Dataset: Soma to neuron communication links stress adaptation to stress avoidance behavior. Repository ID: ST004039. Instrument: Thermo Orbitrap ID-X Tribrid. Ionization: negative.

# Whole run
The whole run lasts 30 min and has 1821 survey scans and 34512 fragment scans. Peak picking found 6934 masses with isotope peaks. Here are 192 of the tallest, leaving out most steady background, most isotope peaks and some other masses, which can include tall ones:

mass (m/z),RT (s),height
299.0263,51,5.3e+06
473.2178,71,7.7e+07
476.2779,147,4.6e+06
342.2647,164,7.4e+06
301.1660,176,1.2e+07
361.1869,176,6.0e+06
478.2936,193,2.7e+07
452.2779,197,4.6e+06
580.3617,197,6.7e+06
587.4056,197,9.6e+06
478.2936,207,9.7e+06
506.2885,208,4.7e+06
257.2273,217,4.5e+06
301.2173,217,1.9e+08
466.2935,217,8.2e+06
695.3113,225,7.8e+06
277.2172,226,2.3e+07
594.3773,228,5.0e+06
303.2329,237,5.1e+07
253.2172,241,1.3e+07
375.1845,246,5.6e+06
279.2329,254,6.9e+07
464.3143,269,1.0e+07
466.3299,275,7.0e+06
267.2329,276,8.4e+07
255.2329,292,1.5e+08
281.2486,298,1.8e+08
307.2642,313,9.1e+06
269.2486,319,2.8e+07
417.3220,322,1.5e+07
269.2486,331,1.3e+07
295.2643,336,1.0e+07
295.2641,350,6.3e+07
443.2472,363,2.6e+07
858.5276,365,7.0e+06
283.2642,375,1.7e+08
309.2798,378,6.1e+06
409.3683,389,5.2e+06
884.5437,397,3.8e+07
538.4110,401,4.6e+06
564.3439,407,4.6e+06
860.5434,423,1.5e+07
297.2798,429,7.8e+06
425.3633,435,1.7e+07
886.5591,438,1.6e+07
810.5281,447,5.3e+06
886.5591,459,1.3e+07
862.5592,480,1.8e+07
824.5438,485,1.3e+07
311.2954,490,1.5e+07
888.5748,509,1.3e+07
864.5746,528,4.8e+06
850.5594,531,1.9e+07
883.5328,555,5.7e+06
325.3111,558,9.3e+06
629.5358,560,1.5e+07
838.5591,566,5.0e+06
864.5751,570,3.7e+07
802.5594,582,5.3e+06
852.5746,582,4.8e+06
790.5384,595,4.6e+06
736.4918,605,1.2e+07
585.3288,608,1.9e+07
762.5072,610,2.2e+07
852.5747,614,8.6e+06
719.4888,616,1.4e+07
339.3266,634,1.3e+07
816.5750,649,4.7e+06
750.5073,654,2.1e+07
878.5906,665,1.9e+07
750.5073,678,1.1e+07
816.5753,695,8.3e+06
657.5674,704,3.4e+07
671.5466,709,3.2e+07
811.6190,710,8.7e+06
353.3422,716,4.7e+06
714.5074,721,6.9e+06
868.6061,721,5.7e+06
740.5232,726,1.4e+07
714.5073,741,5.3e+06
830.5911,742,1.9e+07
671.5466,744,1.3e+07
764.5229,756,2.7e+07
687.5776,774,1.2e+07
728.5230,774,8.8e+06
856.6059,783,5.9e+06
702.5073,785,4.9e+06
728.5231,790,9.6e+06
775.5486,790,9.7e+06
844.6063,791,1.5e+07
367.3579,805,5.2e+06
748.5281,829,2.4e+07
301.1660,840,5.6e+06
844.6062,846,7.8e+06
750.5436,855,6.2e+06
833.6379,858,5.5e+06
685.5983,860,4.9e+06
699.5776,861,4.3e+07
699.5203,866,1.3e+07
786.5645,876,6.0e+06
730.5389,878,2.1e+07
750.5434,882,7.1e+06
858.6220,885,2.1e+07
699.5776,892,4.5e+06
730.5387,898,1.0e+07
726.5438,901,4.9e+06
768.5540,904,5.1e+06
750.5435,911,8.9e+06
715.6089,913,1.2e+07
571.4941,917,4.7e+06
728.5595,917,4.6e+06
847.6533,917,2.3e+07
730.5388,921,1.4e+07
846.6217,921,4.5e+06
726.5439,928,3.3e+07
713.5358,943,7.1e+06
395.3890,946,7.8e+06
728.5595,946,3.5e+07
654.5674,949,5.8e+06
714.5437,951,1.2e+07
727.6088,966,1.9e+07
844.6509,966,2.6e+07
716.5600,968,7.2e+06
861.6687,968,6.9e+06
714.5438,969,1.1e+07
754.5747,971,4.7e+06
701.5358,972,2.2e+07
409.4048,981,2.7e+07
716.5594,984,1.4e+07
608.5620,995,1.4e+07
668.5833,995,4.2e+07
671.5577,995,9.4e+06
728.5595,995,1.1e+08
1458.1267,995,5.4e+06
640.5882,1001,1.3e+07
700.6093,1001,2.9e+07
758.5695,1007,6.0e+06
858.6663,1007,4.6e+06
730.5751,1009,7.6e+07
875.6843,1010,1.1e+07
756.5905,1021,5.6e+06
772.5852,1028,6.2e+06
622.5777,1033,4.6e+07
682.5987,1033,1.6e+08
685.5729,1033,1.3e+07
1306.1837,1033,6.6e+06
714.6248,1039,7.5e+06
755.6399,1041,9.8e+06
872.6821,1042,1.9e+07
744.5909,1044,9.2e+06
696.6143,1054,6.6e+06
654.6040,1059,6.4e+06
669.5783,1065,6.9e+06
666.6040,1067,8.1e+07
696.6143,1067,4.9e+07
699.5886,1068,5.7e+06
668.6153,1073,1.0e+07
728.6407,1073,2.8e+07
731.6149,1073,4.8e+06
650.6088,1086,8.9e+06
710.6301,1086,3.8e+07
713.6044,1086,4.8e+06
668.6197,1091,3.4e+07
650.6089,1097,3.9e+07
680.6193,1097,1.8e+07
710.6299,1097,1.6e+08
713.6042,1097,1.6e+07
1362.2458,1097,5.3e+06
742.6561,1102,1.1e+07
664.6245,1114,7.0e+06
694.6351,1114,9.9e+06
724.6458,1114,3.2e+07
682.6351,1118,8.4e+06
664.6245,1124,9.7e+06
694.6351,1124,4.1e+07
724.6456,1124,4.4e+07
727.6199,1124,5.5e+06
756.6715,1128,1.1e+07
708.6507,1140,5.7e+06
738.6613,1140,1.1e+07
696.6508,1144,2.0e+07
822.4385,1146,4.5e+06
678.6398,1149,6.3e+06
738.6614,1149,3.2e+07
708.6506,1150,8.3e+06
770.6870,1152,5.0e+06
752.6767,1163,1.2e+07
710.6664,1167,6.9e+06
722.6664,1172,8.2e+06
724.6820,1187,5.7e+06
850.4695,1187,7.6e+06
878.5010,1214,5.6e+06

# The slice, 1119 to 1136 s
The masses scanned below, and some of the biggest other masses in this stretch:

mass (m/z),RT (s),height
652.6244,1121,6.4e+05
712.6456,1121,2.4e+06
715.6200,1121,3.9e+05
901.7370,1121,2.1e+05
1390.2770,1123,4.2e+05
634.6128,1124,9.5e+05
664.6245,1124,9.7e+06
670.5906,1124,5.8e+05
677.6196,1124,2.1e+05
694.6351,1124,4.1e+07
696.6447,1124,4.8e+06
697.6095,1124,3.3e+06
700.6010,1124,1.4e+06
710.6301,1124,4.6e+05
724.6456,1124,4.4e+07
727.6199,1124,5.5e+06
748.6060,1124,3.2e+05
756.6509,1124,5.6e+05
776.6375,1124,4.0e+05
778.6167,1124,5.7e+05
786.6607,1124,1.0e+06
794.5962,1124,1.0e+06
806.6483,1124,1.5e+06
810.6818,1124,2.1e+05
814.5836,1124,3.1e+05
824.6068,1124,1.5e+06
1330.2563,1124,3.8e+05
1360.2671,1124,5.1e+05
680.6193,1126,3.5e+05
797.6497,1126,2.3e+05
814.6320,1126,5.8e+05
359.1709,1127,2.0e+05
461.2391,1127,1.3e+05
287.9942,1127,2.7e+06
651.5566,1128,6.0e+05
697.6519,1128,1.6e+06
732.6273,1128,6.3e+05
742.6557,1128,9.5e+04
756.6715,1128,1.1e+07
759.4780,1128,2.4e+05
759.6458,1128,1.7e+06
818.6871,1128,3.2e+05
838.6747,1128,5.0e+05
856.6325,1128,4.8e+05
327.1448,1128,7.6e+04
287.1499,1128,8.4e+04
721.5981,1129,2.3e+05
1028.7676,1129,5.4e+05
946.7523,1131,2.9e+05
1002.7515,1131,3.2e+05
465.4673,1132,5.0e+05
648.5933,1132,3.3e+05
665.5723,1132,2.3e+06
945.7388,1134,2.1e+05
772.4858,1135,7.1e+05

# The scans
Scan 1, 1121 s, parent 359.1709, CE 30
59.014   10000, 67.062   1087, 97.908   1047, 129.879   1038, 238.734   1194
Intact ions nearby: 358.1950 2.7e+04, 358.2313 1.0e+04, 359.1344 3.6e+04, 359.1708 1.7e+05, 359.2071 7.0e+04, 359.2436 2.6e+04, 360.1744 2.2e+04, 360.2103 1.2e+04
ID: Tentative composition C17H27O8-. Confidence 0.52.
Peak assignments:
  59.014 C2H3O2-

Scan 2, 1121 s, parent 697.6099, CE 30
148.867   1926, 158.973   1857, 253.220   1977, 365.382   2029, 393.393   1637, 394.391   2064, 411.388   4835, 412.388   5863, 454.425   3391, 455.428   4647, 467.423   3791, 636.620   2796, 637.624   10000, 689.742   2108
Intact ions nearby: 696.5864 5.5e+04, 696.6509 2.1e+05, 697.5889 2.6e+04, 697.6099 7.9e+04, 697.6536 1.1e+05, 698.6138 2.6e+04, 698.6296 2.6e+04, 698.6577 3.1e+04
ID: Reads as inorganic or metal-containing ion. This scan alone may not settle the call. Confidence 0.78. The spectrum may be mixed.

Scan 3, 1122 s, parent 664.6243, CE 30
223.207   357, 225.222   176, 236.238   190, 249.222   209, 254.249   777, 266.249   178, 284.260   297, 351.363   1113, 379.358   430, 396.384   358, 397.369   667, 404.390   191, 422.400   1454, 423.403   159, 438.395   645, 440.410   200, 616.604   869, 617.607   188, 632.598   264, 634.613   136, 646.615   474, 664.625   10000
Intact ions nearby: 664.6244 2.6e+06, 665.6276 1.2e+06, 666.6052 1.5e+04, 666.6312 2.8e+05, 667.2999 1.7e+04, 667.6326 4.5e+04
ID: The ion is C42H82NO4-. Confidence 1.00.
Peak assignments:
  664.625 C42H82NO4- (precursor)
  646.615 C42H80NO3- (loss of H2O)
  634.613 C41H80NO3- (loss of CH2O)
  632.598 C41H78NO3- (loss of CH4O)
  616.604 C41H78NO2- (loss of CH4O2)
  440.410 C27H54NO3-
  438.395 C27H52NO3-
  422.400 C27H52NO2-
  404.390 C27H50NO-
  397.369 C25H49O3-
  396.384 C25H50NO2-
  379.358 C25H47O2-
  351.363 C24H47O-
  284.260 C17H34NO2-
  266.249 C17H32NO-
  254.249 C16H32NO-
  249.222 C17H29O-
  236.238 C16H30N-
  225.222 C15H29O-
  223.207 C15H27O-

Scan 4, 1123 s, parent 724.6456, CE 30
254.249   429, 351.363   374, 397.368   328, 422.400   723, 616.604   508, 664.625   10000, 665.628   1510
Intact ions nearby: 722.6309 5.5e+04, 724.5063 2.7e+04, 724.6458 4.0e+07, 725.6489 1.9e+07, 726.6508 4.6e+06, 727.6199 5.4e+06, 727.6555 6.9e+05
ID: The ion is C44H86NO6-. Confidence 1.00. Likely class: Sphingolipids.
Peak assignments:
  664.625 C42H82NO4- (loss of C2H4O2)
  616.604 C41H78NO2-
  422.400 C27H52NO2-
  254.249 C16H32NO-

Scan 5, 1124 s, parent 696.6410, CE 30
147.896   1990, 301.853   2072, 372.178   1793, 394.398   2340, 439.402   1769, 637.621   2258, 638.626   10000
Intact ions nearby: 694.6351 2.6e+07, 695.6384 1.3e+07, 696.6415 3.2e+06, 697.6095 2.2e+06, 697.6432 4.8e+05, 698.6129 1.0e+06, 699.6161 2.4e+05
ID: Reads as inorganic or metal-containing ion. Confidence 0.80.

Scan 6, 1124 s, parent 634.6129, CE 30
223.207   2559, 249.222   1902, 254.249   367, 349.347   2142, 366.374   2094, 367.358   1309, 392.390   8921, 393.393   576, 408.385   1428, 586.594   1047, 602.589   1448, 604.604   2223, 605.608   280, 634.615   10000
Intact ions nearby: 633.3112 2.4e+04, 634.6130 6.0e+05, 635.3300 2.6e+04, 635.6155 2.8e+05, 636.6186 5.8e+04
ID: The ion is C41H80NO3-. Confidence 0.99. Likely class: Sphingolipids.
Peak assignments:
  634.615 C41H80NO3- (precursor)
  604.604 C40H78NO2- (loss of CH2O)
  602.589 C40H76NO2- (loss of CH4O)
  586.594 C40H76NO- (loss of CH4O2)
  408.385 C26H50NO2-
  392.390 C26H50NO-
  367.358 C24H47O2-
  366.374 C24H48NO-
  349.347 C24H45O-
  254.249 C16H32NO-
  249.222 C17H29O-
  223.207 C15H27O-

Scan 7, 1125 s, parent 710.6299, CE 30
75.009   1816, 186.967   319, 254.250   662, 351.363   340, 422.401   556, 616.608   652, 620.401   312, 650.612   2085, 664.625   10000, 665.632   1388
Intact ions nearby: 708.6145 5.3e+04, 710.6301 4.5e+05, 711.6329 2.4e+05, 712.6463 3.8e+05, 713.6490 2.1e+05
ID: Comes out with scan 3, and the two masses fit one molecule, C42H83NO4, as [M-H]- there and [M+HCOO]- here. That would make the ion C43H84NO6-.
Peak assignments:
  664.625 C42H82NO4- (loss of CH2O2)
  422.401 C27H52NO2-
  75.009 C2H3O3-

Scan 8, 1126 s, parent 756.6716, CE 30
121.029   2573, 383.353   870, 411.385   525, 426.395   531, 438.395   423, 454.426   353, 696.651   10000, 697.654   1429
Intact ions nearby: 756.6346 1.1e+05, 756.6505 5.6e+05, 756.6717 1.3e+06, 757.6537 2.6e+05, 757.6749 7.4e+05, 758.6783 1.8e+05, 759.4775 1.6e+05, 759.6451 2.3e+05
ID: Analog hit: Cer 42:0;O4 | [M+CH3COO]- | delta +14.0157 | +CH2. (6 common, 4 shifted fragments) Likely C43H87NO5, observed as [M+CH3COO]-. Most simply one more CH2 (methylated form or homolog), position undetermined. The link is tentative.
Peak assignments:
  696.651 C43H86NO5- (loss of C2H4O2)
  438.395 C27H52NO3-
  426.395 C26H52NO3-
  383.353 C24H47O3-

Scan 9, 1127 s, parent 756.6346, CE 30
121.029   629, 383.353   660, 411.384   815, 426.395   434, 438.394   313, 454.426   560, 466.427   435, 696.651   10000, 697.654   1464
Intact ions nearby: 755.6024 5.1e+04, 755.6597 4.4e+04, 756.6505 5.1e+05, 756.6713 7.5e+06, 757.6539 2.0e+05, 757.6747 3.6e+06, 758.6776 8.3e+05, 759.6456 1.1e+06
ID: Tentative composition C44H86NO8-. Confidence 0.78.
Peak assignments:
  466.427 C29H56NO3-
  454.426 C28H56NO3-
  426.395 C26H52NO3-
  411.384 C26H51O3-
  383.353 C24H47O3-
  121.029 C7H5O2-

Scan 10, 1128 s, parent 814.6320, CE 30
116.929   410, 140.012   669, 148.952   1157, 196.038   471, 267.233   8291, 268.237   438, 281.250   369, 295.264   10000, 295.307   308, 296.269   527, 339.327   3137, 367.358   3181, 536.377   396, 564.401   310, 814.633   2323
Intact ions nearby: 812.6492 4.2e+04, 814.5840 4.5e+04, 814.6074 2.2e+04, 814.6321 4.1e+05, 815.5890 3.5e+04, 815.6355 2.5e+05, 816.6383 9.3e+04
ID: Fragments are those of a phosphatidylethanolamine. Mass fits PE 41:1, C46H90NO8P, as [M-H]-.
Peak assignments:
  814.633 C46H89NO8P- (precursor)
  367.358 C24H47O2-
  339.327 C22H43O2-
  295.264 C19H35O2-
  267.233 C17H31O2-
  196.038 C5H11NO5P-
  148.952 C2NO5P-•
  140.012 C2H7NO4P-

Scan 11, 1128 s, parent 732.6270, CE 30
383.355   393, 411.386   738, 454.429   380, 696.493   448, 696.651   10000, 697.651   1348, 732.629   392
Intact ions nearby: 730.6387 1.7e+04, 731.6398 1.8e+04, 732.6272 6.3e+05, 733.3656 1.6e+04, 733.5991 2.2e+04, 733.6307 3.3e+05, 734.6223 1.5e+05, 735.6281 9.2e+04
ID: Comes out with scan 8, and together they fit one molecule, C43H87NO5, as [M+CH3COO]- there and [M+Cl]- here. The ion is then C43H87ClNO5-.
Peak assignments:
  732.629 C43H87ClNO5- (precursor)
  696.651 C43H86NO5- (loss of HCl)
  411.386 C26H51O3-

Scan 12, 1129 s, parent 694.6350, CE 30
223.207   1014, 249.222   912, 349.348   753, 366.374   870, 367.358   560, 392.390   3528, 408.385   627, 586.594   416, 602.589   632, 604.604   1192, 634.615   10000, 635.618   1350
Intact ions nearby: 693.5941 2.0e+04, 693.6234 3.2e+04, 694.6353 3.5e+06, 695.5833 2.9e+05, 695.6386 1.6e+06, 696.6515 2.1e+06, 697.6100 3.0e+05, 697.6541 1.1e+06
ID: C41H81NO3, [M+CH3COO]-: Cer 41:1;O2 or an isomer (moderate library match). (ceramide).
Peak assignments:
  634.615 C41H80NO3- (loss of C2H4O2)
  604.604 C40H78NO2- (loss of C3H6O3)
  586.594 C40H76NO-
  392.390 C26H50NO-
  367.358 C24H47O2-
  366.374 C24H48NO-
  249.222 C17H29O-
  223.207 C15H27O-

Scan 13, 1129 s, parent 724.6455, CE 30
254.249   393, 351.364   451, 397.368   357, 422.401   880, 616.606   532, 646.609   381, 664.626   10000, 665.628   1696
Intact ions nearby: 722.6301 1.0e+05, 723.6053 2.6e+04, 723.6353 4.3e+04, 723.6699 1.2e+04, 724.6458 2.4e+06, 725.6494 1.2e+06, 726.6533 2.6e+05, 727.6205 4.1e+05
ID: The ion is C44H86NO6-. Confidence 1.00. Likely class: Sphingolipids.
Peak assignments:
  664.626 C42H82NO4- (loss of C2H4O2)
  422.401 C27H52NO2-
  351.364 C24H47O-

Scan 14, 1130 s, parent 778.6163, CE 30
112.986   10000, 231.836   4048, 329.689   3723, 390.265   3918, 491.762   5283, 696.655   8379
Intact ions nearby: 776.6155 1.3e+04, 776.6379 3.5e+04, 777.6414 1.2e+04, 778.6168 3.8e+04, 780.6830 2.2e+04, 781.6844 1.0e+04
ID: Elutes with scan 3, and the two masses fit one molecule, C42H83NO4, as [M-H]- there and [M+CF3COO]- here. The ion is then C44H83F3NO6-.

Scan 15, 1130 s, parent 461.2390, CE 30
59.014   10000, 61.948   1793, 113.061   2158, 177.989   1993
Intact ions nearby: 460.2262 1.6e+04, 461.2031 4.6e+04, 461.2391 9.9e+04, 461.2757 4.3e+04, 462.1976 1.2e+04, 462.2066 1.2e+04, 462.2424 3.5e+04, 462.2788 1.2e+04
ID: The ion is C22H37O10-. This scan alone may not settle the call. Confidence 0.97.
Peak assignments:
  113.061 C6H9O2-
  59.014 C2H3O2-

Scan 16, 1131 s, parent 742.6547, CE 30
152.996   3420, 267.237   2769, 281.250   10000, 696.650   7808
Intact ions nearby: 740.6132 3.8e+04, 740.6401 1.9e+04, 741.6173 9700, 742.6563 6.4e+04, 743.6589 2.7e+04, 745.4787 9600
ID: Comes out with scan 8, and together they fit one molecule, C43H87NO5, as [M+CH3COO]- there and [M+HCOO]- here. So this ion is probably C44H88NO7-.
Peak assignments:
  696.650 C43H86NO5- (loss of CH2O2)
  281.250 C18H33O2-

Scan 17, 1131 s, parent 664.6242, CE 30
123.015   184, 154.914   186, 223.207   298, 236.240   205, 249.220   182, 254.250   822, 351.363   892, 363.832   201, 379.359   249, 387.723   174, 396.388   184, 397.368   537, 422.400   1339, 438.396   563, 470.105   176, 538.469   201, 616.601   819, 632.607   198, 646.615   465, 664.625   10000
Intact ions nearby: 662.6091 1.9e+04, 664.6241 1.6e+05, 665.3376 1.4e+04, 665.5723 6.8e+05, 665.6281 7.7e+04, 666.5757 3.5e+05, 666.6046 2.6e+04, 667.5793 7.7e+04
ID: Appears at about the same time as scan 4, and together they fit one molecule, C42H83NO4, as [M+CH3COO]- there and [M-H]- here. The ion is then C42H82NO4-.
Peak assignments:
  664.625 C42H82NO4- (precursor)
  646.615 C42H80NO3- (loss of H2O)
  438.396 C27H52NO3-
  422.400 C27H52NO2-
  397.368 C25H49O3-
  379.359 C25H47O2-
  351.363 C24H47O-
  254.250 C16H32NO-
  223.207 C15H27O-

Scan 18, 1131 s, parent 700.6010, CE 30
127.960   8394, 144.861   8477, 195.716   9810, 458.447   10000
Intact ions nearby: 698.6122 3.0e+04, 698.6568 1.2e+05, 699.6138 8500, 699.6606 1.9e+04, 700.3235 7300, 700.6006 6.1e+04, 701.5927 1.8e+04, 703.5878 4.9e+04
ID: Comes out with scan 17, and the two masses fit one molecule, C42H83NO4, as [M-H]- there and [M+Cl]- here. The ion is then C42H83ClNO4-.

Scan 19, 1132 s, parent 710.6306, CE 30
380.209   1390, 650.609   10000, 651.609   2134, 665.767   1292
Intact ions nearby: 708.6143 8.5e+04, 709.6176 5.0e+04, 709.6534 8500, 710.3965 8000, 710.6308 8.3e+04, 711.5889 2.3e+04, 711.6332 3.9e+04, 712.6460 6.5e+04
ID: Comes out with scan 17, and together they fit one molecule, C42H83NO4, as [M-H]- there and [M+HCOO]- here. That would make the ion C43H84NO6-.
Peak assignments:
  650.609 C41H80NO4- (loss of C2H4O2)

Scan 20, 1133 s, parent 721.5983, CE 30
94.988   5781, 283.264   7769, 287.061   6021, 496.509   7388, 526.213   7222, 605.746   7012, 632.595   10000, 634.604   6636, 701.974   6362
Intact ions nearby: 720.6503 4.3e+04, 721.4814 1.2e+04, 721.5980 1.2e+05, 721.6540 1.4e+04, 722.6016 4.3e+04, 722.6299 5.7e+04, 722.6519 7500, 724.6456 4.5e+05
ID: Tentative composition C44H81O7-. This scan alone may not settle the call. Some main peaks are unassigned, so the spectrum may be mixed.

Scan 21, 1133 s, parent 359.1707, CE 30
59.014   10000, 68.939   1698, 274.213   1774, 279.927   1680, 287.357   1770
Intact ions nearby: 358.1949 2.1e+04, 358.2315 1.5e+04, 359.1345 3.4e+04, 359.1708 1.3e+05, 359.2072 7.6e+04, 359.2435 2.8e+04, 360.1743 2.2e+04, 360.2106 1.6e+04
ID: Tentative composition C17H27O8-. Confidence 0.85. The spectrum may be mixed.
Peak assignments:
  59.014 C2H3O2-

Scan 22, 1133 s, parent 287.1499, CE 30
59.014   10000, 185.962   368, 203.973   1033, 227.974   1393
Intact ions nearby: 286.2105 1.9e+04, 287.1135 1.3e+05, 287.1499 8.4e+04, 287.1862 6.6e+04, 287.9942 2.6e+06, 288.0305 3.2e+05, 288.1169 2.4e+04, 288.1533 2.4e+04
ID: Tentative composition C14H23O6-. Confidence 0.57. The spectrum may be mixed.
Peak assignments:
  59.014 C2H3O2-

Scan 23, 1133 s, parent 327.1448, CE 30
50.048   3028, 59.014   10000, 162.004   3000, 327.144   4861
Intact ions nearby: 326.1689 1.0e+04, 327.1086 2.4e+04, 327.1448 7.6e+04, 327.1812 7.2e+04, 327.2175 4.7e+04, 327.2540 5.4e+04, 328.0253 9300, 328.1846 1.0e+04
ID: Tentative composition C16H23O7-. This scan alone may not settle the call. Confidence 0.81. The spectrum may be mixed.
Peak assignments:
  327.144 C16H23O7- (precursor)
  59.014 C2H3O2-

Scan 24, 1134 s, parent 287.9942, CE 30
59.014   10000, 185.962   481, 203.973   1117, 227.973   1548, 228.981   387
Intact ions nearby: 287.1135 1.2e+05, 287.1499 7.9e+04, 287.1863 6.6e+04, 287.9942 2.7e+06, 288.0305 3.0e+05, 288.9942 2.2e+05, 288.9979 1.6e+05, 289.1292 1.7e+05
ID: Losses from the precursor: C2H4O2 to 227.973. Candidate ion formulas, none certain: C8H8N3O5P2- 0.60. Top candidate: [M-H]- of C8H9N3O5P2. If C8H8N3O5P2-: fragment formulas: 227.973 C6H4N3O3P2-, 203.973 C4H4N3O3P2-, 59.014 C2H3O2-. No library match.

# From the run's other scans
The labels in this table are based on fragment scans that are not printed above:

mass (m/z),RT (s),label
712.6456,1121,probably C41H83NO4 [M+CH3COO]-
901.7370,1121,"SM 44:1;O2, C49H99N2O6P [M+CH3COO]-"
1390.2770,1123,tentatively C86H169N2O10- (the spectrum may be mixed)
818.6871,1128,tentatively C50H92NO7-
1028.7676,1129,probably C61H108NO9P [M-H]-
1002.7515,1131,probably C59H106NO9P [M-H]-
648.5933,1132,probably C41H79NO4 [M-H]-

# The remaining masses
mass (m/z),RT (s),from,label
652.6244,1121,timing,probably [M-H]- of the molecule that gives 712.6456 (C41H83NO4)
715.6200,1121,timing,probably [M+NO3]- of the molecule that gives 712.6456 (C41H83NO4)
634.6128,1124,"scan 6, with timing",probably [M-H]- of the molecule that gives 694.6351 (tentatively Cer 41:1;O2 or an isomer)
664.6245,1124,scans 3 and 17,probably C42H83NO4 [M-H]-
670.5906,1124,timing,probably [M+Cl]- of the molecule that gives 694.6351 (tentatively Cer 41:1;O2 or an isomer)
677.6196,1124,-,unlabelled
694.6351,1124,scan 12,"tentatively Cer 41:1;O2 or an isomer, C41H81NO3 [M+CH3COO]-"
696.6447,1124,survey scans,probably an isotope peak of 694.6351
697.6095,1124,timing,probably [M+NO3]- of the molecule that gives 694.6351 (tentatively Cer 41:1;O2 or an isomer)
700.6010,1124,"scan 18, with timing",probably [M+Cl]- of the molecule that gives 664.6245 (C42H83NO4)
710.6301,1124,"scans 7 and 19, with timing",probably [M+HCOO]- of the molecule that gives 664.6245 (C42H83NO4)
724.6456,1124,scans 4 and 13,C44H86NO6-
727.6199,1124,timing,probably [M+NO3]- of the molecule that gives 664.6245 (C42H83NO4)
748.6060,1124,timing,probably [M+CF3COO]- of the molecule that gives 694.6351 (tentatively Cer 41:1;O2 or an isomer)
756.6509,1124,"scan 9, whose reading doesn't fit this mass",unlabelled
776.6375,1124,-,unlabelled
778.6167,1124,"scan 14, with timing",probably [M+CF3COO]- of the molecule that gives 664.6245 (C42H83NO4)
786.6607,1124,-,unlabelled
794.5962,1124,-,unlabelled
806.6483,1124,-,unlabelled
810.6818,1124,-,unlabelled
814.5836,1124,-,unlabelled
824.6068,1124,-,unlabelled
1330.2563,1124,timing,probably [2M-H]- of the molecule that gives 664.6245 (C42H83NO4)
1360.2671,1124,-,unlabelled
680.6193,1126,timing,probably [M+HCOO]- of the molecule that gives 694.6351 (tentatively Cer 41:1;O2 or an isomer)
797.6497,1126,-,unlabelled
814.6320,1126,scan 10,"PE 41:1, C46H90NO8P [M-H]-"
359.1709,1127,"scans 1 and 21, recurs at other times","tentatively C17H27O8- (perhaps background, or a peak's tail)"
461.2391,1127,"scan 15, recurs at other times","probably C22H37O10- (perhaps background, or a peak's tail)"
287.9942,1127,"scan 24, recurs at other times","unlabelled (perhaps background, or a peak's tail)"
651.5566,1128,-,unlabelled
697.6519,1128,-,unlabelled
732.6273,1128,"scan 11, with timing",probably [M+Cl]- of the molecule that gives 756.6715 (C43H87NO5)
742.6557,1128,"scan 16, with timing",probably [M+HCOO]- of the molecule that gives 756.6715 (C43H87NO5)
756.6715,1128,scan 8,probably C43H87NO5 [M+CH3COO]-
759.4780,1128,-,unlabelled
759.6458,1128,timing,probably [M+NO3]- of the molecule that gives 756.6715 (C43H87NO5)
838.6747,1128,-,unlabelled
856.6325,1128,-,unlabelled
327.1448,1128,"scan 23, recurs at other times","tentatively C16H23O7- (the spectrum may be mixed) (perhaps background, or a peak's tail)"
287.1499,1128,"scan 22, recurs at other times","tentatively C14H23O6- (the spectrum may be mixed) (perhaps background, or a peak's tail)"
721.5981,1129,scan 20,tentatively C44H81O7- (the spectrum may be mixed)
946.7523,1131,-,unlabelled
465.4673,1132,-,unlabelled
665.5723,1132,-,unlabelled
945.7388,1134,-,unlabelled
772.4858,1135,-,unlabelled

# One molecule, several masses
- At 1121 s, 3 masses probably come from one molecule, C41H83NO4: 712.6456 [M+CH3COO]-, 652.6244 [M-H]- and 715.6200 [M+NO3]-.
- At 1124 s, 6 masses probably come from one molecule, tentatively Cer 41:1;O2 or an isomer (C41H81NO3): 694.6351 [M+CH3COO]-, 634.6128 [M-H]-, 680.6193 [M+HCOO]-, 670.5906 [M+Cl]-, 697.6095 [M+NO3]- and 748.6060 [M+CF3COO]-.
- At 1124 s, 6 masses probably come from one molecule, C42H83NO4: 664.6245 [M-H]-, 710.6301 [M+HCOO]-, 700.6010 [M+Cl]-, 727.6199 [M+NO3]-, 778.6167 [M+CF3COO]- and 1330.2563 [2M-H]-.
- At 1128 s, 4 masses probably come from one molecule, C43H87NO5: 756.6715 [M+CH3COO]-, 742.6557 [M+HCOO]-, 732.6273 [M+Cl]- and 759.6458 [M+NO3]-.